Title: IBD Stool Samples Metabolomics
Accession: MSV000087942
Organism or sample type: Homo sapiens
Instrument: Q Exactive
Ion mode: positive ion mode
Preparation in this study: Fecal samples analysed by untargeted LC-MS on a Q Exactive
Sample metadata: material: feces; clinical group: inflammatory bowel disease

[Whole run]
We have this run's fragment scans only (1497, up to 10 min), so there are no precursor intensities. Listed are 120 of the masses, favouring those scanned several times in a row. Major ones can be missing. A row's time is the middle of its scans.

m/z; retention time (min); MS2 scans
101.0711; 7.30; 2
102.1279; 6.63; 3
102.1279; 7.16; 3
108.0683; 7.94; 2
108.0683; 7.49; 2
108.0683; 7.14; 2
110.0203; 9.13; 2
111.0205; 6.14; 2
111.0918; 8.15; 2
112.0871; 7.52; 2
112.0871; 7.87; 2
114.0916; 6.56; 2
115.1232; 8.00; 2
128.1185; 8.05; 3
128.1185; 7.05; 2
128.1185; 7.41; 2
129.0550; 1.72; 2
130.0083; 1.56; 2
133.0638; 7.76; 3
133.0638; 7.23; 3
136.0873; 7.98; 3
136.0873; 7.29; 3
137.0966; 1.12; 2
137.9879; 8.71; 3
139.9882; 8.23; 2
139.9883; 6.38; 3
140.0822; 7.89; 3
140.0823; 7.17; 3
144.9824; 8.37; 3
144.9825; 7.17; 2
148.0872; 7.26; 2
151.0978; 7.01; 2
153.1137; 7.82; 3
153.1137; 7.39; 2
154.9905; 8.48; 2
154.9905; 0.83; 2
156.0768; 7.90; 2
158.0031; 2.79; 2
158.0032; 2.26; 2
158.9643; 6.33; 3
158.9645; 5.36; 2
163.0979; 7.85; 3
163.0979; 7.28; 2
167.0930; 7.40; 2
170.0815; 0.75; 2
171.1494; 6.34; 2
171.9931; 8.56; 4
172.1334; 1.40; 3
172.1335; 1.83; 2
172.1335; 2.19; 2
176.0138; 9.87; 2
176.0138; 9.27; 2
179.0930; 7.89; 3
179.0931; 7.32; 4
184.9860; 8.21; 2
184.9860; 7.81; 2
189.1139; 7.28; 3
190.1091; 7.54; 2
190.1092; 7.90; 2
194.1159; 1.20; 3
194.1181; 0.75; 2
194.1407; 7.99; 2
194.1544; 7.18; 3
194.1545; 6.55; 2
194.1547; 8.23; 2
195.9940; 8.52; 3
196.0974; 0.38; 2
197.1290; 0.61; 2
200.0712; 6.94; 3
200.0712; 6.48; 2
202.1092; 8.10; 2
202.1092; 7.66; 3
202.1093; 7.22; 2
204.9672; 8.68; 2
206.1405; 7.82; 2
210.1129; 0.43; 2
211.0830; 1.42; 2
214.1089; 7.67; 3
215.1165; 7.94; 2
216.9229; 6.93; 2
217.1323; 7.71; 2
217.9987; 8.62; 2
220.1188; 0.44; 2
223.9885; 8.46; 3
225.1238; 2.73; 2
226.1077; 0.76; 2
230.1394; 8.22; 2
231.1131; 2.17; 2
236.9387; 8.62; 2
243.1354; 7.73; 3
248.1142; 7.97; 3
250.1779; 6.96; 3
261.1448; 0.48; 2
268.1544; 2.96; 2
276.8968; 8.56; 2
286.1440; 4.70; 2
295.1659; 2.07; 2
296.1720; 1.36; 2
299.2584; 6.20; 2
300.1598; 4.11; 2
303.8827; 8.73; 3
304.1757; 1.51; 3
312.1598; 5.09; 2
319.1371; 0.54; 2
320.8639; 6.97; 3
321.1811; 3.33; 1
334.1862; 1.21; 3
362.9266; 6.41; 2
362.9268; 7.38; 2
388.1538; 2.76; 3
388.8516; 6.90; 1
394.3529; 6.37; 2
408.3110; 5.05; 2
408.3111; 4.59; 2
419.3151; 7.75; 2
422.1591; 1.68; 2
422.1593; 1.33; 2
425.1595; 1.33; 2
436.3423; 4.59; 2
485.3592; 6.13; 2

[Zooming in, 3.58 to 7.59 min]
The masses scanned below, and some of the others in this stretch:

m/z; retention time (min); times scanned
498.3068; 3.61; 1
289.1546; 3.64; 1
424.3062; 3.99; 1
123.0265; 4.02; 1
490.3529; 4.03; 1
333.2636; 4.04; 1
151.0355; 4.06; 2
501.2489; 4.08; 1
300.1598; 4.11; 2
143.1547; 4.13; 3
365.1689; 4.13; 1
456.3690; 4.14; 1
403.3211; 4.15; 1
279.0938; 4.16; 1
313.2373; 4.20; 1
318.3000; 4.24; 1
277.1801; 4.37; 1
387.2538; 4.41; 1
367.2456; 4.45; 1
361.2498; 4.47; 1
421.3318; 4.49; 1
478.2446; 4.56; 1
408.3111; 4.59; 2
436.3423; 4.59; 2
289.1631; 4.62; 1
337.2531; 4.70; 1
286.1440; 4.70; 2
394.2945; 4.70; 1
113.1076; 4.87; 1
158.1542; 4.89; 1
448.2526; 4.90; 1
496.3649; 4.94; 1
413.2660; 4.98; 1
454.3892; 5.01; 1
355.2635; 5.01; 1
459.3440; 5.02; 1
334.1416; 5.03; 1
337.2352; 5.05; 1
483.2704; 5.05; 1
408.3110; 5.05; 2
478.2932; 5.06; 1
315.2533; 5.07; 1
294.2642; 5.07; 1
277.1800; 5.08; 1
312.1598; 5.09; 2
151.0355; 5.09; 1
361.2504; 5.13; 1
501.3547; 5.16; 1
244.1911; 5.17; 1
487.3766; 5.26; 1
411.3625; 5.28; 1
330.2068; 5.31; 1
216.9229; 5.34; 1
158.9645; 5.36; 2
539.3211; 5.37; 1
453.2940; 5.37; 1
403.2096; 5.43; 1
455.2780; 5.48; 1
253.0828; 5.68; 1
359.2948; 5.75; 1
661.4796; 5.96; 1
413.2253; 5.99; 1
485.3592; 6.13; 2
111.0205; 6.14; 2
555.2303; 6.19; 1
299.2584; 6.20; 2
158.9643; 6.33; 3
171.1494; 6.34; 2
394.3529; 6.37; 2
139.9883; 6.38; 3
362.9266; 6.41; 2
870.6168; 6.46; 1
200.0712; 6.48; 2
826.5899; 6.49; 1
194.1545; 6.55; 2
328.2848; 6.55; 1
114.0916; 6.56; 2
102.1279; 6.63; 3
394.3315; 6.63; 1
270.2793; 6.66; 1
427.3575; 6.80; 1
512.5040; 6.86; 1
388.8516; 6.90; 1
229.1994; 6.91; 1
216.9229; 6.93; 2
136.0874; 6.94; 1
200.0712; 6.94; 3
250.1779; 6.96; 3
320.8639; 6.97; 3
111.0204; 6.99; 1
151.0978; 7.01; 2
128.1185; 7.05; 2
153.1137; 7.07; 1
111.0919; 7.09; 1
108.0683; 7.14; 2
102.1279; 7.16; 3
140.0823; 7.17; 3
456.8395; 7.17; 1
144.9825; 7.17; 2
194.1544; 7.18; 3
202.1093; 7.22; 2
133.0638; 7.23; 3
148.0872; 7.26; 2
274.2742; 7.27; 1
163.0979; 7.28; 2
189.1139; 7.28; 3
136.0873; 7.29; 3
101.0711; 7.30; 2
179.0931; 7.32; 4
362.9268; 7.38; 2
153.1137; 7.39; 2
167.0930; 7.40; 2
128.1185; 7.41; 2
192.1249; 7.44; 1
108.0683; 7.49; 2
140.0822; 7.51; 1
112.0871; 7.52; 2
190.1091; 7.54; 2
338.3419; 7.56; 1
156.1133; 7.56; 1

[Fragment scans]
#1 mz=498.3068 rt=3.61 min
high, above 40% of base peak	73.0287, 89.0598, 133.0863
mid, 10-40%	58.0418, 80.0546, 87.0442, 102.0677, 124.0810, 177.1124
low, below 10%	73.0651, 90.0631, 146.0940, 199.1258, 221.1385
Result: C26H44NO8+; most likely C26H40O8 as [M+NH4]+. No structure assigned. This scan alone may not settle the call. Estimated probability 0.80.
Fragment ions: 221.1385 = C10H21O5+; 177.1124 = C8H17O4+; 133.0863 = C6H13O3+; 89.0598 = C4H9O2+; 87.0442 = C4H7O2+; 73.0651 = C4H9O+; 73.0287 = C3H5O2+

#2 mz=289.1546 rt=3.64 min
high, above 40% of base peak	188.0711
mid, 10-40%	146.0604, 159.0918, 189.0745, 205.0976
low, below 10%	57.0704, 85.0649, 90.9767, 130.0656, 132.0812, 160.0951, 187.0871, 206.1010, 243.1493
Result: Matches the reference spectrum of Trp-C5:0. Formula C16H20N2O3, ion [M+H]+, structure [nH]1cc(CC(NC(=O)CCCC)C(=O)O)c2ccccc12. No standard was run, so an isomer is possible.
Fragment ions: 243.1493 = C15H19N2O+; 205.0976 = C11H13N2O2+ from *NC(Cc1c[nH]c2ccccc12)C(=O)O; 188.0711 = C11H10NO2+ from *C(Cc1c[nH]c2ccccc12)C(=O)O; 187.0871 = C11H11N2O+; 159.0918 = C10H11N2+ tryptophan immonium; 146.0604 = C9H8NO+; 132.0812 = C9H10N+ from *Cc1c[nH]c2ccccc12; 130.0656 = C9H8N+ indolylmethyl (quinolinium); 85.0649 = C5H9O+ from *C(=O)CCCC; 57.0704 = C4H9+ from *CCCC

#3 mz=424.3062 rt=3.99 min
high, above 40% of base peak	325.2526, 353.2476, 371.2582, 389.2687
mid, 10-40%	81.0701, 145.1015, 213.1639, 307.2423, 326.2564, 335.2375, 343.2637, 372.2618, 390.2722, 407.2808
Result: Likely 3-alpha-7-beta-12-keto, CC(CCC(=O)O)C1CCC2C3C(O)CC4CC(O)CCC4(C)C3CC(=O)C12C or a close isomer (C24H38O5, [M+NH4]+). Estimated probability 0.81.
Fragment ions: 407.2808 = C24H39O5+; 389.2687 = C24H37O4+; 371.2582 = C24H35O3+; 353.2476 = C24H33O2+; 343.2637 = C23H35O2+; 335.2375 = C24H31O+; 325.2526 = C23H33O+; 307.2423 = C23H31+; 213.1639 = C16H21+; 145.1015 = C11H13+; 81.0701 = C6H9+
Possible structures for C24H38O5 [M+NH4]+ (probability): 3-alpha-7-beta-12-keto, CC(CCC(=O)O)C1CCC2C3C(O)CC4CC(O)CCC4(C)C3CC(=O)C12C: 0.45; CC(CCC(=O)O)C1CCC2C3C(=O)C(O)C4CC(O)CCC4(C)C3CCC12C: 0.05; 3alpha,12beta-Dihydroxy-11-oxo-5beta-cholan-24-oic Acid, CC(CCC(=O)O)C1CCC2C3CCC4CC(O)CCC4(C)C3C(=O)C(O)C12C: 0.04; CC(CCC(=O)O)C1CCC2C3OC(=O)CC4CC(O)CCC4(C)C3CCC12C: 0.03; CC(CCC(=O)O)C1CC(=O)C2C3CCC4CC(O)CCC4(C)C3CC(O)C12C: 0.03; not listed: 0.40

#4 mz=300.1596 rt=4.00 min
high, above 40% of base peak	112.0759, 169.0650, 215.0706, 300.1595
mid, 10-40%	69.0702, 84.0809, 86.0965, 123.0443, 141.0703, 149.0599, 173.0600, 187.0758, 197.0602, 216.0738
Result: Tentatively O=C(C=CC=CC=Cc1ccc(O)c(O)c1)N1CCCCC1 (C18H21NO3, [M+H]+). Estimated probability 0.56.
Fragment ions: 300.1595 = C18H22NO3+ (precursor); 215.0706 = C13H11O3+; 197.0602 = C13H9O2+; 187.0758 = C12H11O2+; 173.0600 = C11H9O2+; 169.0650 = C12H9O+; 149.0599 = C9H9O2+; 141.0703 = C11H9+; 123.0443 = C7H7O2+; 112.0759 = C6H10NO+; 86.0965 = C5H12N+; 84.0809 = C5H10N+; 69.0702 = C5H9+
Possible structures for C18H21NO3 [M+H]+ (probability): O=C(C=CC=CC=Cc1ccc(O)c(O)c1)N1CCCCC1: 0.56; not listed: 0.44

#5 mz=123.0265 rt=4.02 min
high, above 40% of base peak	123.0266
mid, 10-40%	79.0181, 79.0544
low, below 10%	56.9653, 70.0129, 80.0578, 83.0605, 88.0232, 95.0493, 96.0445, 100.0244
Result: No confident formula. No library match.

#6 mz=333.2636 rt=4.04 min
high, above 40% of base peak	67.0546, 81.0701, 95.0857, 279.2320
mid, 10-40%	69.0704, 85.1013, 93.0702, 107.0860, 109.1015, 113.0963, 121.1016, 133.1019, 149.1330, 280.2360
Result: C18H37O5+; most likely C18H36O5 as [M+H]+. No structure assigned. Estimated probability 0.97.
Fragment ions: 279.2320 = C18H31O2+; 149.1330 = C11H17+; 133.1019 = C10H13+; 121.1016 = C9H13+; 113.0963 = C7H13O+; 109.1015 = C8H13+; 107.0860 = C8H11+; 95.0857 = C7H11+; 93.0702 = C7H9+; 85.1013 = C6H13+; 81.0701 = C6H9+; 69.0704 = C5H9+; 67.0546 = C5H7+
Possible structures for C18H36O5 [M+H]+ (probability): CCCCCC(O)C(O)CC(O)CCCCCCCCC(=O)O (in silico): 0.05; 9,10,13-trihydroxystearic acid, CCCCCC(O)CCC(O)C(O)CCCCCCCC(=O)O: 0.04; 9,12,13-trihydroxyoctadecanoic acid, CCCCCC(O)C(O)CCC(O)CCCCCCCC(=O)O (in silico): 0.03; not listed: 0.88

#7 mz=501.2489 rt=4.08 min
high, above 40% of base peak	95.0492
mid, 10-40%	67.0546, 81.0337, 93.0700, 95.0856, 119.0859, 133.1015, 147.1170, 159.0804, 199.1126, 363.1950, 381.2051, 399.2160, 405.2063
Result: Best ion formula, uncertain: C28H37O8+. Estimated probability 0.80.
Fragment ions: 405.2063 = C26H29O4+; 363.1950 = C24H27O3+; 199.1126 = C14H15O+; 159.0804 = C11H11O+; 147.1170 = C11H15+; 133.1015 = C10H13+; 119.0859 = C9H11+; 95.0856 = C7H11+; 95.0492 = C6H7O+; 93.0700 = C7H9+; 81.0337 = C5H5O+; 67.0546 = C5H7+

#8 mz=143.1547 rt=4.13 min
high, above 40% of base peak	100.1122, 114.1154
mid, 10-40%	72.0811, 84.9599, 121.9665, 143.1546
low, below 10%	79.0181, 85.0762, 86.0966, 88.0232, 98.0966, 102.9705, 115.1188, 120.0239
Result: C8H19N2+; most likely C8H18N2 as [M+H]+. No structure assigned. Estimated probability 0.74.
Fragment ions: 143.1546 = C8H19N2+ (precursor); 100.1122 = C6H14N+; 98.0966 = C6H12N+; 86.0966 = C5H12N+; 85.0762 = C4H9N2+; 72.0811 = C4H10N+

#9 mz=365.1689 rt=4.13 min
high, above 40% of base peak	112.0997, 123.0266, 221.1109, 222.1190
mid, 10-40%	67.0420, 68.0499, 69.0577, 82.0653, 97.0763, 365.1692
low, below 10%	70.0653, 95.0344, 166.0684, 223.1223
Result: Candidate ion formulas, none certain: C22H25N2OS+ 0.63. If right, neutral C22H24N2OS, [M+H]+. Assuming C22H25N2OS+: fragment formulas: 221.1109 C12H17N2S+, 166.0684 C9H12NS+, 123.0266 C7H7S+, 97.0763 C5H9N2+, 82.0653 C5H8N+, 70.0653 C4H8N+, 68.0499 C4H6N+. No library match.

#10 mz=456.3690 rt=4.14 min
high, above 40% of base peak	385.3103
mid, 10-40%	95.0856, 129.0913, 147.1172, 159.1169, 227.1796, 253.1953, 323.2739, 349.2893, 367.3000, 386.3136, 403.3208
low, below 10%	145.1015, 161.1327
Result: [M+NH4]+ of C26H46O5; a weak lead is CC(O)C(O)CCC(C)C1CCC2C3C(O)CC4CC(O)CCC4(C)C3CC(O)C12C or something close to it. Estimated probability 0.52.
Fragment ions: 403.3208 = C26H43O3+; 385.3103 = C26H41O2+; 367.3000 = C26H39O+; 323.2739 = C24H35+; 227.1796 = C17H23+; 161.1327 = C12H17+; 159.1169 = C12H15+; 147.1172 = C11H15+; 145.1015 = C11H13+; 129.0913 = C7H13O2+; 95.0856 = C7H11+
Possible structures for C26H46O5 [M+NH4]+ (probability): CC(O)C(O)CCC(C)C1CCC2C3C(O)CC4CC(O)CCC4(C)C3CC(O)C12C: 0.22; CC(CCC(O)CCO)C1CCC2C3C(O)CC4CC(O)CCC4(C)C3CC(O)C12C: 0.13; not listed: 0.65

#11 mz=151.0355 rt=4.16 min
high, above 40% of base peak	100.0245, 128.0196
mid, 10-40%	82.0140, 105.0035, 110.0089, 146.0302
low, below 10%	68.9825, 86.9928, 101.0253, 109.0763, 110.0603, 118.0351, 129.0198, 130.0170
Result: Reads as magnesium adduct ion (MgC5H7N2O2+). Estimated probability 0.79.

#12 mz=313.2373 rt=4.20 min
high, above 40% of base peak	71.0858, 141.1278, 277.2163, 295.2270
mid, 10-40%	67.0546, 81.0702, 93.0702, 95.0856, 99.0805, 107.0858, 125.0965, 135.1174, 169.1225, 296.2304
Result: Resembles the [M+H]+ spectrum of FA 18:2;O (m/z 297.2424); the precursor differs by +O. Formula C18H32O4, [M+H]+. The formula is firmer than the structure.
Fragment ions: 295.2270 = C18H31O3+; 277.2163 = C18H29O2+; 169.1225 = C10H17O2+; 135.1174 = C10H15+; 125.0965 = C8H13O+; 107.0858 = C8H11+; 99.0805 = C6H11O+; 95.0856 = C7H11+; 93.0702 = C7H9+; 81.0702 = C6H9+; 71.0858 = C5H11+; 67.0546 = C5H7+

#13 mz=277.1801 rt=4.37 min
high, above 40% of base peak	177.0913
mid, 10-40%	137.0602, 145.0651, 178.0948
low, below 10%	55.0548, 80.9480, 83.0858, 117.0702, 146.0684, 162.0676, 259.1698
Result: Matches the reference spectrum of 6-Gingerol. Formula C17H26O4, ion [M+H-H2O]+, structure CCCCCC(O)CC(=O)CCc1ccc(O)c(OC)c1.
Fragment ions: 259.1698 = C17H23O2+; 177.0913 = C11H13O2+; 145.0651 = C10H9O+; 137.0602 = C8H9O2+; 117.0702 = C9H9+; 83.0858 = C6H11+; 55.0548 = C4H7+

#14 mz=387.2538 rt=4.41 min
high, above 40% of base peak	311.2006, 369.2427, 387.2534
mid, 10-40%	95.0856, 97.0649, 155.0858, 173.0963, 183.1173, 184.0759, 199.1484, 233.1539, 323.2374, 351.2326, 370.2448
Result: The ion is C24H35O4+. Estimated probability 1.00.
Fragment ions: 387.2534 = C24H35O4+ (precursor); 369.2427 = C24H33O3+; 351.2326 = C24H31O2+; 323.2374 = C23H31O+; 311.2006 = C21H27O2+; 233.1539 = C15H21O2+; 199.1484 = C15H19+; 183.1173 = C14H15+; 173.0963 = C12H13O+; 155.0858 = C12H11+; 97.0649 = C6H9O+; 95.0856 = C7H11+

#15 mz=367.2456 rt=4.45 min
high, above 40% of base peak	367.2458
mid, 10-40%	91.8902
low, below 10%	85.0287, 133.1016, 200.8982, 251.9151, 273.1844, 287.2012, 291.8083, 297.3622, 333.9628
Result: The ion is C19H36NaO5+. This ion alone may not settle the call.

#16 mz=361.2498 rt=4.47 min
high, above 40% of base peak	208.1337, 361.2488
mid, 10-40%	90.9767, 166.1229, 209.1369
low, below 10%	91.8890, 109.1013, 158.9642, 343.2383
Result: C21H33N2O3+; most likely C21H32N2O3 as [M+H]+. No structure assigned. Estimated probability 0.70.
Fragment ions: 361.2488 = C21H33N2O3+ (precursor); 208.1337 = C12H18NO2+; 166.1229 = C10H16NO+; 109.1013 = C8H13+
Possible structures for C21H32N2O3 [M+H]+ (probability): O=C(CN1CC2(CCCCC2)CC1=O)CN1CC2(CCCCC2)CC1=O (in silico): 0.13; not listed: 0.87

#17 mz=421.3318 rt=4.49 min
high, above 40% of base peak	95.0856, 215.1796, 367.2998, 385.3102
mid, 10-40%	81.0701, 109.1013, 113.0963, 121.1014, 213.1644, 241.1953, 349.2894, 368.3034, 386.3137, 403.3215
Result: The ion is C26H45O4+. Estimated probability 1.00. Likely class: Steroids and steroid derivatives.
Fragment ions: 403.3215 = C26H43O3+; 385.3102 = C26H41O2+; 367.2998 = C26H39O+; 349.2894 = C26H37+; 215.1796 = C16H23+; 213.1644 = C16H21+; 121.1014 = C9H13+; 113.0963 = C7H13O+; 109.1013 = C8H13+; 95.0856 = C7H11+; 81.0701 = C6H9+

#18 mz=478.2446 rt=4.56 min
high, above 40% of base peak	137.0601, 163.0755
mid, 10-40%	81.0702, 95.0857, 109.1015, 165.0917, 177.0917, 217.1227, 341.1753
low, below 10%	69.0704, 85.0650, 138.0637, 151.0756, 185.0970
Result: Tentatively Diacetoxy-1,7-bis-(4-hydroxy-3-methoxy-phenyl)heptane, COc1cc(CCC(CC(CCc2ccc(O)c(OC)c2)OC(C)=O)OC(C)=O)ccc1O (C25H32O8, [M+NH4]+). Estimated probability 0.55.
Fragment ions: 341.1753 = C21H25O4+; 217.1227 = C14H17O2+; 185.0970 = C13H13O+; 177.0917 = C11H13O2+; 165.0917 = C10H13O2+; 163.0755 = C10H11O2+; 151.0756 = C9H11O2+; 137.0601 = C8H9O2+; 109.1015 = C8H13+; 95.0857 = C7H11+; 85.0650 = C5H9O+; 81.0702 = C6H9+; 69.0704 = C5H9+
Possible structures for C25H32O8 [M+NH4]+ (probability): Diacetoxy-1,7-bis-(4-hydroxy-3-methoxy-phenyl)heptane, COc1cc(CCC(CC(CCc2ccc(O)c(OC)c2)OC(C)=O)OC(C)=O)ccc1O: 0.55; not listed: 0.45

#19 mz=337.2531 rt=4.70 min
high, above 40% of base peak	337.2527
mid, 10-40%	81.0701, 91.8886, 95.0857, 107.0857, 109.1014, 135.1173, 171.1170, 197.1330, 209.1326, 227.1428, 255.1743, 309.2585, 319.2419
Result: Precursor ion composition C24H33O+; no structure assigned.
Fragment ions: 337.2527 = C24H33O+ (precursor); 319.2419 = C24H31+; 309.2585 = C23H33+; 255.1743 = C18H23O+; 227.1428 = C16H19O+; 209.1326 = C16H17+; 197.1330 = C15H17+; 171.1170 = C13H15+; 135.1173 = C10H15+; 109.1014 = C8H13+; 107.0857 = C8H11+; 95.0857 = C7H11+; 81.0701 = C6H9+

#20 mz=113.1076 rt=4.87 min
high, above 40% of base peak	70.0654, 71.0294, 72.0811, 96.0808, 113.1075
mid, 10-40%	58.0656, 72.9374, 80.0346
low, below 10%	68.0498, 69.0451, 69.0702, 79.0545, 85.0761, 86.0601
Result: The ion is C6H13N2+. Estimated probability 1.00.
Fragment ions: 113.1075 = C6H13N2+ (precursor); 96.0808 = C6H10N+; 85.0761 = C4H9N2+; 72.0811 = C4H10N+; 70.0654 = C4H8N+; 69.0702 = C5H9+; 69.0451 = C3H5N2+; 68.0498 = C4H6N+; 58.0656 = C3H8N+

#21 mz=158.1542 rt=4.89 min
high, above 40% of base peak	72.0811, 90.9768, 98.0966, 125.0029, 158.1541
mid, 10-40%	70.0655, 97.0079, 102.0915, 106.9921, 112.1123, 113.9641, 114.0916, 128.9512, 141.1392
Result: C9H20NO+; most likely C9H19NO as [M+H]+. No structure assigned.

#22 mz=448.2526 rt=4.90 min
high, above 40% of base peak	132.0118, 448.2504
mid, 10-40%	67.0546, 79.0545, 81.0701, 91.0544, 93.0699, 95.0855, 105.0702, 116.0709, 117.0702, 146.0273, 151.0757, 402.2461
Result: Best ion formula, uncertain: C25H38NO4S+. This scan alone may not settle the call. Estimated probability 0.80.
Fragment ions: 448.2504 = C25H38NO4S+ (precursor); 402.2461 = C24H36NO2S+; 151.0757 = C9H11O2+; 146.0273 = C5H8NO2S+; 132.0118 = C4H6NO2S+; 117.0702 = C9H9+; 116.0709 = C5H10NO2+; 105.0702 = C8H9+; 95.0855 = C7H11+; 93.0699 = C7H9+; 91.0544 = C7H7+; 81.0701 = C6H9+; 79.0545 = C6H7+; 67.0546 = C5H7+

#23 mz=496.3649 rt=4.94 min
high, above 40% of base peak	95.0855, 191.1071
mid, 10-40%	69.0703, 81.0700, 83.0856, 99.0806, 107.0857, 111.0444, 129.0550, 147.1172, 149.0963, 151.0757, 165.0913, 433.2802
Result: C28H50NO6+; most likely C28H46O6 as [M+NH4]+. No structure assigned. Estimated probability 0.92.
Fragment ions: 191.1071 = C12H15O2+; 165.0913 = C10H13O2+; 151.0757 = C9H11O2+; 149.0963 = C10H13O+; 147.1172 = C11H15+; 129.0550 = C6H9O3+; 111.0444 = C6H7O2+; 107.0857 = C8H11+; 99.0806 = C6H11O+; 95.0855 = C7H11+; 83.0856 = C6H11+; 81.0700 = C6H9+; 69.0703 = C5H9+

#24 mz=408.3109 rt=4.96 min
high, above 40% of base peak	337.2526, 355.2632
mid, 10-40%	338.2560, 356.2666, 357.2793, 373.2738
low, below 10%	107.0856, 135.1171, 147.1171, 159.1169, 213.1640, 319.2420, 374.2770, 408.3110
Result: [M+NH4]+ of C24H38O4; a weak lead is 7alpha-hydroxy-3-oxo-5beta-cholan-24-oate, CC(CCC(=O)O)C1CCC2C3C(O)CC4CC(=O)CCC4(C)C3CCC12C or something close to it. Estimated probability 0.69.
Fragment ions: 408.3110 = C24H42NO4+ (precursor); 373.2738 = C24H37O3+; 355.2632 = C24H35O2+; 337.2526 = C24H33O+; 319.2420 = C24H31+; 213.1640 = C16H21+; 159.1169 = C12H15+; 147.1171 = C11H15+; 135.1171 = C10H15+; 107.0856 = C8H11+
Possible structures for C24H38O4 [M+NH4]+ (probability): 7alpha-hydroxy-3-oxo-5beta-cholan-24-oate, CC(CCC(=O)O)C1CCC2C3C(O)CC4CC(=O)CCC4(C)C3CCC12C: 0.42; 12alpha-hydroxy-3-oxo-5beta-cholan-24-oate, CC(CCC(=O)O)C1CCC2C3CCC4CC(=O)CCC4(C)C3CC(O)C12C: 0.24; 3beta-Hydroxy-11-oxo-5beta-cholan-24-oic Acid, CC(CCC(=O)O)C1CCC2C3CCC4CC(O)CCC4(C)C3C(=O)CC12C: 0.06; CC(CCC(=O)O)C1CCC2C3CC(=O)C4CC(O)CCC4(C)C3CCC12C: 0.05; not listed: 0.23

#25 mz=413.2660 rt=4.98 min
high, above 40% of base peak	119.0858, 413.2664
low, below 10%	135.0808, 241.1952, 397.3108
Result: Comes out with scan 24, and together they fit one molecule, C24H38O4, as [M+NH4]+ there and [M+Na]+ here. [M+Na]+ of C24H38O4; a weak lead is 7alpha-hydroxy-3-oxo-5beta-cholan-24-oate, CC(CCC(=O)O)C1CCC2C3C(O)CC4CC(=O)CCC4(C)C3CCC12C or something close to it. Estimated probability 0.54.
Fragment ions: 413.2664 = C24H38NaO4+ (precursor); 135.0808 = C9H11O+; 119.0858 = C9H11+
Possible structures for C24H38O4 [M+Na]+ (probability): 7alpha-hydroxy-3-oxo-5beta-cholan-24-oate, CC(CCC(=O)O)C1CCC2C3C(O)CC4CC(=O)CCC4(C)C3CCC12C: 0.26; CC(CCC(=O)O)C1CCC2C3CC(=O)C4CC(O)CCC4(C)C3CCC12C: 0.17; Apocholic acid, CC(CCC(=O)O)C1CCC2=C3CCC4CC(O)CCC4(C)C3CC(O)C21C: 0.13; 3beta-Hydroxy-11-oxo-5beta-cholan-24-oic Acid, CC(CCC(=O)O)C1CCC2C3CCC4CC(O)CCC4(C)C3C(=O)CC12C: 0.07; not listed: 0.37

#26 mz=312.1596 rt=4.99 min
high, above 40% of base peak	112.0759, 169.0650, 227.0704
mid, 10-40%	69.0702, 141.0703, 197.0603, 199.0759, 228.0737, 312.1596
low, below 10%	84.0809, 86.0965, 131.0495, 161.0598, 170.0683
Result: Likely Piperettine, O=C(C=CC=CC=Cc1ccc2c(c1)OCO2)N1CCCCC1 (C19H21NO3, [M+H]+). Estimated probability 0.72. Likely class: Benzodioxoles.
Fragment ions: 312.1596 = C19H22NO3+ (precursor); 227.0704 = C14H11O3+ from *C(=O)C=CC=CC=Cc1ccc2c(c1)OCO2; 199.0759 = C13H11O2+ from *C=CC=CC=Cc1ccc2c(c1)OCO2; 197.0603 = C13H9O2+; 169.0650 = C12H9O+; 161.0598 = C10H9O2+; 141.0703 = C11H9+; 131.0495 = C9H7O+; 112.0759 = C6H10NO+ from *C(=O)N1CCCCC1; 86.0965 = C5H12N+ from *N1CCCCC1; 84.0809 = C5H10N+ tetrahydropyridinium (piperidine type); 69.0702 = C5H9+
Possible structures for C19H21NO3 [M+H]+ (probability): Piperettine, O=C(C=CC=CC=Cc1ccc2c(c1)OCO2)N1CCCCC1: 0.72; not listed: 0.28

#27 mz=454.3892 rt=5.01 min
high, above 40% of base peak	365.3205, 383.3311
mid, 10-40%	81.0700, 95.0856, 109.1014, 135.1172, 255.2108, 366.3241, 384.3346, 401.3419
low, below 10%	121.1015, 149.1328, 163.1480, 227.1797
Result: C27H52NO4+; most likely C27H48O4 as [M+NH4]+. No structure assigned. Estimated probability 0.99.
Fragment ions: 401.3419 = C27H45O2+; 383.3311 = C27H43O+; 365.3205 = C27H41+; 227.1797 = C17H23+; 163.1480 = C12H19+; 149.1328 = C11H17+; 135.1172 = C10H15+; 121.1015 = C9H13+; 109.1014 = C8H13+; 95.0856 = C7H11+; 81.0700 = C6H9+
Possible structures for C27H48O4 [M+NH4]+ (probability): Cholestane-3,7,12,25-tetrol, CC(CCCC(C)(C)O)C1CCC2C3C(O)CC4CC(O)CCC4(C)C3CC(O)C12C: 0.11; 5beta-cholestane-3alpha,7alpha,12alpha,26-tetrol, CC(CO)CCCC(C)C1CCC2C3C(O)CC4CC(O)CCC4(C)C3CC(O)C12C: 0.08; 5beta-cholestane-3alpha,7alpha,12alpha,24-tetrol, CC(C)C(O)CCC(C)C1CCC2C3C(O)CC4CC(O)CCC4(C)C3CC(O)C12C: 0.05; 5beta-Cholestane-3alpha,7alpha,12alpha,23-tetrol, CC(C)CC(O)CC(C)C1CCC2C3C(O)CC4CC(O)CCC4(C)C3CC(O)C12C: 0.03; not listed: 0.73

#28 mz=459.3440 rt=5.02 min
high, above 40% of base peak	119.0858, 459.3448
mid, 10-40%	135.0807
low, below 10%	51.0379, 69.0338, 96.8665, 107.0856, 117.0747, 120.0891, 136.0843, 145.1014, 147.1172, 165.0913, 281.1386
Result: Elutes with scan 27, and together they fit one molecule, C27H48O4, as [M+NH4]+ there and [M+Na]+ here. So this ion is probably C27H48NaO4+.
Fragment ions: 459.3448 = C27H48NaO4+ (precursor); 165.0913 = C10H13O2+; 147.1172 = C11H15+; 145.1014 = C11H13+; 135.0807 = C9H11O+; 119.0858 = C9H11+; 107.0856 = C8H11+; 69.0338 = C4H5O+

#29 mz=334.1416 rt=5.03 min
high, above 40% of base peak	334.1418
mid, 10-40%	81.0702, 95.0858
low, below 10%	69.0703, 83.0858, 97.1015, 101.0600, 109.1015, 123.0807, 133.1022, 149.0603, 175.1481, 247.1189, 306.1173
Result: Appears at about the same time as scan 26, and the two masses fit one molecule, C19H21NO3, as [M+H]+ there and [M+Na]+ here. That would make the ion C19H21NNaO3+.
Fragment ions: 334.1418 = C19H21NNaO3+ (precursor); 175.1481 = C13H19+; 149.0603 = C9H9O2+; 133.1022 = C10H13+; 123.0807 = C8H11O+; 109.1015 = C8H13+; 101.0600 = C5H9O2+; 97.1015 = C7H13+; 95.0858 = C7H11+; 83.0858 = C6H11+; 81.0702 = C6H9+; 69.0703 = C5H9+

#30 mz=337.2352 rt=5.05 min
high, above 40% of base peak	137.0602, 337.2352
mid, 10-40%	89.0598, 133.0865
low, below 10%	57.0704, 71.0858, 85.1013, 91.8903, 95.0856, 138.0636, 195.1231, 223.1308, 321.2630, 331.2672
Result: Best ion formula, uncertain: C18H34NaO4+. This scan alone may not settle the call. Estimated probability 0.79.
Fragment ions: 337.2352 = C18H34NaO4+ (precursor); 223.1308 = C11H20NaO3+; 137.0602 = C8H9O2+; 85.1013 = C6H13+; 71.0858 = C5H11+

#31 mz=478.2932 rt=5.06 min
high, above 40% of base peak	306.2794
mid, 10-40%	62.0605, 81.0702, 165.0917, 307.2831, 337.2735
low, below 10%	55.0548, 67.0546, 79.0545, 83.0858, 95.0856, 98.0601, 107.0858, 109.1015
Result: [M+H]+ of C23H44NO7P; a weak lead is GP-NAE 18:2, CCCCCC=CCC=CCCCCCCCC(=O)NCCOP(=O)(O)OCC(O)CO or something close to it. Estimated probability 0.55. Likely class: Glycerophospholipids.
Fragment ions: 337.2735 = C21H37O3+; 306.2794 = C20H36NO+; 165.0917 = C10H13O2+; 109.1015 = C8H13+; 107.0858 = C8H11+; 98.0601 = C5H8NO+; 95.0856 = C7H11+; 81.0702 = C6H9+; 79.0545 = C6H7+; 67.0546 = C5H7+; 62.0605 = C2H8NO+; 55.0548 = C4H7+

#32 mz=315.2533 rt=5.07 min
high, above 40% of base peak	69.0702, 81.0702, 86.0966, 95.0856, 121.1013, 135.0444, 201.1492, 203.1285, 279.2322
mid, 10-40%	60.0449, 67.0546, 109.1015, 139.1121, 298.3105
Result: Neutral losses: 2 H2O to 279.2322. Low-mass fragments fit 139.1121 C9H15O+, 109.1015 C8H13+, 95.0856 C7H11+, 86.0966 C5H12N+, 81.0702 C6H9+, 69.0702 C5H9+, 67.0546 C5H7+, 60.0449 C2H6NO+. No confident formula. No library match.

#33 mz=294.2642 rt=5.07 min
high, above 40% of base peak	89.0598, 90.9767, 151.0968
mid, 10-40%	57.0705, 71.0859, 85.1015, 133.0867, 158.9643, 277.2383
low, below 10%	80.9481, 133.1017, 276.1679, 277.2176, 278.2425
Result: C15H36NO4+; most likely C15H32O4 as [M+NH4]+. No structure assigned. Estimated probability 0.96.
Fragment ions: 277.2383 = C15H33O4+; 151.0968 = C6H15O4+; 133.1017 = C10H13+; 85.1015 = C6H13+; 71.0859 = C5H11+; 57.0705 = C4H9+
Possible structures for C15H32O4 [M+NH4]+ (probability): 2-[2-(2-nonoxyethoxy)ethoxy]ethanol, CCCCCCCCCOCCOCCOCCO: 0.49; 2-[2-[2-(7-methyloctoxy)ethoxy]ethoxy]ethanol, CC(C)CCCCCCOCCOCCOCCO: 0.04; 2-[2-[2-(6-methyloctoxy)ethoxy]ethoxy]ethanol, CCC(C)CCCCCOCCOCCOCCO: 0.04; not listed: 0.43

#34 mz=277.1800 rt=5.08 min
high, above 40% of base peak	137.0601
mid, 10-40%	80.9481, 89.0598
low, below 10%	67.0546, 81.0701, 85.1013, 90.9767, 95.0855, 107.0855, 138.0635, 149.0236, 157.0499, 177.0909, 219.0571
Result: [M+H]+ of C17H24O3; a weak lead is shogaol, CCCCCC=CC(=O)CCc1ccc(O)c(OC)c1 or something close to it. Estimated probability 0.59.
Fragment ions: 177.0909 = C11H13O2+; 149.0236 = C8H5O3+; 137.0601 = C8H9O2+; 95.0855 = C7H11+
Possible structures for C17H24O3 [M+H]+ (probability): shogaol, CCCCCC=CC(=O)CCc1ccc(O)c(OC)c1: 0.21; 2-(4-hydroxyphenyl)ethenyl nonanoate, CCCCCCCCC(=O)OC=Cc1ccc(O)cc1: 0.05; not listed: 0.74

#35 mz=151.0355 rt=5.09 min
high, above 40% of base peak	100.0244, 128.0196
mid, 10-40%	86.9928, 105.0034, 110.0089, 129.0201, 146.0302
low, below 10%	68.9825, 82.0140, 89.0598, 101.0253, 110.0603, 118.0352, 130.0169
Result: Reads as magnesium adduct ion (MgC5H7N2O2+). Estimated probability 0.79.

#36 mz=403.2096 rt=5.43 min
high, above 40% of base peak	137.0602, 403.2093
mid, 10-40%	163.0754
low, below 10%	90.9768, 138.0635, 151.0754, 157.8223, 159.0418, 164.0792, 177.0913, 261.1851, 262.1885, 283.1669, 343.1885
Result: Likely Diacetoxy-6-gingerdiol, CCCCCC(CC(CCc1ccc(O)c(OC)c1)OC(C)=O)OC(C)=O or a close isomer (C21H32O6, [M+Na]+). Estimated probability 0.75.
Fragment ions: 403.2093 = C21H32NaO6+ (precursor); 343.1885 = C19H28NaO4+; 283.1669 = C17H24NaO2+; 261.1851 = C17H25O2+; 177.0913 = C11H13O2+; 163.0754 = C10H11O2+; 159.0418 = C8H8NaO2+; 151.0754 = C9H11O2+; 137.0602 = C8H9O2+

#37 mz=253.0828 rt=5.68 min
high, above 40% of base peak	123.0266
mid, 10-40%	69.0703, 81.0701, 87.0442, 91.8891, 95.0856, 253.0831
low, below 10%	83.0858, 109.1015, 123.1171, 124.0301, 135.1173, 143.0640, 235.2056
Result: Low-mass fragments fit 109.1015 C8H13+, 95.0856 C7H11+, 87.0442 C4H7O2+, 83.0858 C6H11+, 81.0701 C6H9+, 69.0703 C5H9+. Candidate ion formulas, none certain: C12H17N2S2+ 0.17. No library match.

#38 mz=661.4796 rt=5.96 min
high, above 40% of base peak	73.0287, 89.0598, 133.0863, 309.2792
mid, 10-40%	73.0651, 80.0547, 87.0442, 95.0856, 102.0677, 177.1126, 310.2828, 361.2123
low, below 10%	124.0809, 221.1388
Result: Low-mass fragments fit 133.0863 C6H13O3+, 95.0856 C7H11+, 89.0598 C4H9O2+, 87.0442 C4H7O2+, 73.0651 C4H9O+, 73.0287 C3H5O2+. No confident formula. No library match.

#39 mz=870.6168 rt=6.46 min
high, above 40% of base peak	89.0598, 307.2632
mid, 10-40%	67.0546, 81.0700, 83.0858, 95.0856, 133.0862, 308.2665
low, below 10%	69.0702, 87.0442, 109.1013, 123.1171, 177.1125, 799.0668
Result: Best ion formula, uncertain: C44H88NO15+. Estimated probability 0.51.
Fragment ions: 307.2632 = C20H35O2+; 177.1125 = C8H17O4+; 133.0862 = C6H13O3+; 123.1171 = C9H15+; 109.1013 = C8H13+; 95.0856 = C7H11+; 89.0598 = C4H9O2+; 87.0442 = C4H7O2+; 83.0858 = C6H11+; 81.0700 = C6H9+; 69.0702 = C5H9+; 67.0546 = C5H7+
Possible structures for C44H84O15 [M+NH4]+ (probability): CCCCCC=CCC=CCCCCCCCC(=O)OCCOCCOCCOCCOCCOCCOCCOCCOCCOCCOCCOCCOCCO (in silico): 0.14; not listed: 0.86

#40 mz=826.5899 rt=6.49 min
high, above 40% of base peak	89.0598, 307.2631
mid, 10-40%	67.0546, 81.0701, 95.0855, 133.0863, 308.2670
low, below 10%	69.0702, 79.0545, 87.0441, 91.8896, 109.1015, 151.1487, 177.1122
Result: C42H84NO14+; most likely C42H80O14 as [M+NH4]+. No structure assigned. Estimated probability 0.75.
Fragment ions: 307.2631 = C20H35O2+; 177.1122 = C8H17O4+; 151.1487 = C11H19+; 133.0863 = C6H13O3+; 109.1015 = C8H13+; 95.0855 = C7H11+; 89.0598 = C4H9O2+; 87.0441 = C4H7O2+; 81.0701 = C6H9+; 79.0545 = C6H7+; 69.0702 = C5H9+; 67.0546 = C5H7+
Possible structures for C42H80O14 [M+NH4]+ (probability): CCCCCC=CCC=CCCCCCCCC(=O)OCCOCCOCCOCCOCCOCCOCCOCCOCCOCCOCCOCCO (in silico): 0.18; not listed: 0.82

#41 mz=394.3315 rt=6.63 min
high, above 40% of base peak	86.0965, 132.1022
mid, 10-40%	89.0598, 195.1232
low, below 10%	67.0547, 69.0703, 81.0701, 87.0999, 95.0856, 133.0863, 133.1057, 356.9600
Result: C24H44NO3+; most likely C24H43NO3 as [M+H]+. No structure assigned. Estimated probability 0.94.
Fragment ions: 132.1022 = C6H14NO2+; 95.0856 = C7H11+; 86.0965 = C5H12N+; 69.0703 = C5H9+; 67.0547 = C5H7+

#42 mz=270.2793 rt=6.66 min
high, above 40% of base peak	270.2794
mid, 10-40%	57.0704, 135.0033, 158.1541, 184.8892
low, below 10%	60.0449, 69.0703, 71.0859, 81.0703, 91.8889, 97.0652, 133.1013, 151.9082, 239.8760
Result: C17H36NO+; most likely C17H35NO as [M+H]+. No structure assigned. Estimated probability 0.93.
Fragment ions: 270.2794 = C17H36NO+ (precursor); 158.1541 = C9H20NO+; 97.0652 = C6H9O+; 81.0703 = C6H9+; 71.0859 = C5H11+; 69.0703 = C5H9+; 60.0449 = C2H6NO+; 57.0704 = C4H9+
Possible structures for C17H35NO [M+H]+ (probability): N-octylnonanamide, CCCCCCCCNC(=O)CCCCCCCC: 0.14; N,N-bis(2-ethylhexyl)formamide, CCCCC(CC)CN(C=O)CC(CC)CCCC: 0.12; N,N-dioctylformamide, CCCCCCCCN(C=O)CCCCCCCC: 0.04; 7-methyl-N-octyloctanamide, CCCCCCCCNC(=O)CCCCCC(C)C: 0.04; not listed: 0.66

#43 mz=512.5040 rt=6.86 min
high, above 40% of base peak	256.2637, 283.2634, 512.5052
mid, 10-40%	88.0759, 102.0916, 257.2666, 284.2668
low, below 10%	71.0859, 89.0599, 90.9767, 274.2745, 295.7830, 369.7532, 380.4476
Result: The ion is C32H66NO3+. Estimated probability 0.99.
Fragment ions: 512.5052 = C32H66NO3+ (precursor); 283.2634 = C18H35O2+; 274.2745 = C16H36NO2+; 256.2637 = C16H34NO+; 102.0916 = C5H12NO+; 88.0759 = C4H10NO+; 71.0859 = C5H11+

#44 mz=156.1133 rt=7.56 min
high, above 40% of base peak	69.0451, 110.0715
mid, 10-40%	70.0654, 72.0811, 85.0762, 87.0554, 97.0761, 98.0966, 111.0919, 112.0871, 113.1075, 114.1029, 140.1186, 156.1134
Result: C7H14N3O+; most likely C7H13N3O as [M+H]+. No structure assigned. Estimated probability 0.84.
Fragment ions: 156.1134 = C7H14N3O+ (precursor); 114.1029 = C5H12N3+; 113.1075 = C6H13N2+; 112.0871 = C5H10N3+; 111.0919 = C6H11N2+; 110.0715 = C5H8N3+; 98.0966 = C6H12N+; 97.0761 = C5H9N2+; 87.0554 = C3H7N2O+; 85.0762 = C4H9N2+; 72.0811 = C4H10N+; 70.0654 = C4H8N+; 69.0451 = C3H5N2+

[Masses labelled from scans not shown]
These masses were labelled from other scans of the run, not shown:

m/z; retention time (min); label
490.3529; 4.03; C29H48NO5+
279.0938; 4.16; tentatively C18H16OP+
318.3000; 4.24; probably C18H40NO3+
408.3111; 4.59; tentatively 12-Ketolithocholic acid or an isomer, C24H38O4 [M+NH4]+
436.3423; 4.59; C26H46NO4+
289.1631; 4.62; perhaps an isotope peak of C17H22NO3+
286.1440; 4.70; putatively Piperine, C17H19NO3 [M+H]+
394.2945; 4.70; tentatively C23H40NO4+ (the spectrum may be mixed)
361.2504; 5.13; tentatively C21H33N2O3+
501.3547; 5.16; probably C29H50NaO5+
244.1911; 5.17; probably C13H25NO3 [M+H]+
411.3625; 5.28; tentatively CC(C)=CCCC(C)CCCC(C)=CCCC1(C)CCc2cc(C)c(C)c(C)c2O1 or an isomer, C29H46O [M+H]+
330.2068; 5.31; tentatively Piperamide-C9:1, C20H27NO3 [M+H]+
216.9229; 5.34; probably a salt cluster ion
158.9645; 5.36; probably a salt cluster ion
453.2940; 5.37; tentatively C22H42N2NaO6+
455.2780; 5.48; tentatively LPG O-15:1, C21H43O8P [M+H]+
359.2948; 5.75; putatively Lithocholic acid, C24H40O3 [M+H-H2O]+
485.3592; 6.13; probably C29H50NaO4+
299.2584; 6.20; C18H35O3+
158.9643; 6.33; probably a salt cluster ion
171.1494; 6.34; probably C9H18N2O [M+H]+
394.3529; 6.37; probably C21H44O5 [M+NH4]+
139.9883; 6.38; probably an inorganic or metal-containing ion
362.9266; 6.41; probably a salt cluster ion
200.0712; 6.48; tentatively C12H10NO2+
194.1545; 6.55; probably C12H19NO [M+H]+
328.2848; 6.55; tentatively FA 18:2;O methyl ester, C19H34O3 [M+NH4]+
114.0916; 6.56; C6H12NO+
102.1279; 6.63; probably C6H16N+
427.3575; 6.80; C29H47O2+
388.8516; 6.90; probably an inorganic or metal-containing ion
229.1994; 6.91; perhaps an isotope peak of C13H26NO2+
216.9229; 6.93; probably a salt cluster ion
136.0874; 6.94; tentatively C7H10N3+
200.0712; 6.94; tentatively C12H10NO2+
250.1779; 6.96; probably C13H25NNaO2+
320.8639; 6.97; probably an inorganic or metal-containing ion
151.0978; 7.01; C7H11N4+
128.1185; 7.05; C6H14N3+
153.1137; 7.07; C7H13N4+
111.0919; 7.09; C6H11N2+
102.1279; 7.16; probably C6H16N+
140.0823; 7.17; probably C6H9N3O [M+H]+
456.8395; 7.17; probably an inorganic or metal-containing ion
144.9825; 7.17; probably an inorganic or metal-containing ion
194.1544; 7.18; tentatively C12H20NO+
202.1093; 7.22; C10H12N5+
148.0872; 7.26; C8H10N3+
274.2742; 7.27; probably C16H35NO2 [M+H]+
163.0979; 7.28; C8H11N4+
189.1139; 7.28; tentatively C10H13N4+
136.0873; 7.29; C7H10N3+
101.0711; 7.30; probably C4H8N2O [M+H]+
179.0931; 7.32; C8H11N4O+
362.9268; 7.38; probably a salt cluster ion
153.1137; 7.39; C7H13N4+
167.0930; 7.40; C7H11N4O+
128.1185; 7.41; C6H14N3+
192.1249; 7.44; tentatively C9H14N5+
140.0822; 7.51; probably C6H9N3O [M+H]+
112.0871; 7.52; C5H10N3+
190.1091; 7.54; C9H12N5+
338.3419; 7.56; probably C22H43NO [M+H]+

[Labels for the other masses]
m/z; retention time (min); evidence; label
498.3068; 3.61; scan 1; probably C26H40O8 [M+NH4]+
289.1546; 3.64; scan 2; putatively Trp-C5:0, C16H20N2O3 [M+H]+
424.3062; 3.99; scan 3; likely 3-alpha-7-beta-12-keto or an isomer, C24H38O5 [M+NH4]+
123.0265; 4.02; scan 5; unassigned
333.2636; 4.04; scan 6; probably C18H36O5 [M+H]+
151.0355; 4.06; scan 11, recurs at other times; probably a magnesium adduct ion (perhaps background, or a peak's tail)
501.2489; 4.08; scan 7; tentatively C28H37O8+
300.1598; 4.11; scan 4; tentatively O=C(C=CC=CC=Cc1ccc(O)c(O)c1)N1CCCCC1, C18H21NO3 [M+H]+
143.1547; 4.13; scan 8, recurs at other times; probably C8H18N2 [M+H]+ (perhaps background, or a peak's tail)
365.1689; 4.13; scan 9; unassigned
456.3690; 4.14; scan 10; tentatively CC(O)C(O)CCC(C)C1CCC2C3C(O)CC4CC(O)CCC4(C)C3CC(O)C12C or an isomer, C26H46O5 [M+NH4]+
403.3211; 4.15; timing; probably [M+H-2H2O]+ of the molecule that gives 456.3690 (C26H46O5)
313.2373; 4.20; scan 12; probably C18H32O4 [M+H]+
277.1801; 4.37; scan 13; putatively 6-Gingerol, C17H26O4 [M+H-H2O]+
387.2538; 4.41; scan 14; C24H35O4+
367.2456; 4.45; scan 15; probably C19H36NaO5+
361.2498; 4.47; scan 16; probably C21H32N2O3 [M+H]+
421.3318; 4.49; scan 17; C26H45O4+
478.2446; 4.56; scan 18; tentatively Diacetoxy-1,7-bis-(4-hydroxy-3-methoxy-phenyl)heptane, C25H32O8 [M+NH4]+
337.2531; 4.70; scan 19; C24H33O+
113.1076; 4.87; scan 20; C6H13N2+
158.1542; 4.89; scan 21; probably C9H19NO [M+H]+
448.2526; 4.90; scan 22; tentatively C25H38NO4S+
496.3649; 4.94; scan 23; probably C28H46O6 [M+NH4]+
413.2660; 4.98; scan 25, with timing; probably [M+Na]+ of the molecule that gives 408.3110 (tentatively 7alpha-hydroxy-3-oxo-5beta-cholan-24-oate or an isomer)
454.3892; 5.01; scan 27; probably C27H48O4 [M+NH4]+
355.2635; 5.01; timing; probably [M+H-2H2O]+ of the molecule that gives 408.3110 (tentatively 7alpha-hydroxy-3-oxo-5beta-cholan-24-oate or an isomer)
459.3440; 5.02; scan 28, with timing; probably [M+Na]+ of the molecule that gives 454.3892 (C27H48O4)
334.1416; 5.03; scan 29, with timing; probably [M+Na]+ of the molecule that gives 312.1598 (likely Piperettine)
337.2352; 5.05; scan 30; tentatively C18H34NaO4+
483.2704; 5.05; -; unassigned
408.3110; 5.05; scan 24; tentatively 7alpha-hydroxy-3-oxo-5beta-cholan-24-oate or an isomer, C24H38O4 [M+NH4]+
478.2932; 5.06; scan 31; tentatively GP-NAE 18:2 or an isomer, C23H44NO7P [M+H]+
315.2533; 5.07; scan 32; unassigned
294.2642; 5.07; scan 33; probably C15H32O4 [M+NH4]+
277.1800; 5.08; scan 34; tentatively shogaol or an isomer, C17H24O3 [M+H]+
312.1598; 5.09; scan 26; likely Piperettine, C19H21NO3 [M+H]+
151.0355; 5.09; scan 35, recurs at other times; probably a magnesium adduct ion (perhaps background, or a peak's tail)
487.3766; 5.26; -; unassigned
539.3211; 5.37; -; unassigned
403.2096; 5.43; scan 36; likely Diacetoxy-6-gingerdiol or an isomer, C21H32O6 [M+Na]+
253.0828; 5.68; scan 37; unassigned
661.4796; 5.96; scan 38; unassigned
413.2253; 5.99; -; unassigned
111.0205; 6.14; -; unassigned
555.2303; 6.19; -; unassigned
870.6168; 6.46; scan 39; tentatively C44H88NO15+
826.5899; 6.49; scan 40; probably C42H80O14 [M+NH4]+
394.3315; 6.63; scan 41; probably C24H43NO3 [M+H]+
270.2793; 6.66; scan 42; probably C17H35NO [M+H]+
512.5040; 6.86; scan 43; C32H66NO3+
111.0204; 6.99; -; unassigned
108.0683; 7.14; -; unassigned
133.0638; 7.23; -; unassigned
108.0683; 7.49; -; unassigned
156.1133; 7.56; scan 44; probably C7H13N3O [M+H]+

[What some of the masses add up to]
- At 4.14 min, 2 masses probably come from one molecule, tentatively CC(O)C(O)CCC(C)C1CCC2C3C(O)CC4CC(O)CCC4(C)C3CC(O)C12C or an isomer (C26H46O5): 456.3690 [M+NH4]+ and 403.3211 [M+H-2H2O]+.
- At 5.01 min, 2 masses probably come from one molecule, C27H48O4: 454.3892 [M+NH4]+ and 459.3440 [M+Na]+.
- At 5.05 min, 3 masses probably come from one molecule, tentatively 7alpha-hydroxy-3-oxo-5beta-cholan-24-oate or an isomer (C24H38O4): 408.3110 [M+NH4]+, 413.2660 [M+Na]+ and 355.2635 [M+H-2H2O]+.
- At 5.09 min, 2 masses probably come from one molecule, likely Piperettine (C19H21NO3): 312.1598 [M+H]+ and 334.1416 [M+Na]+.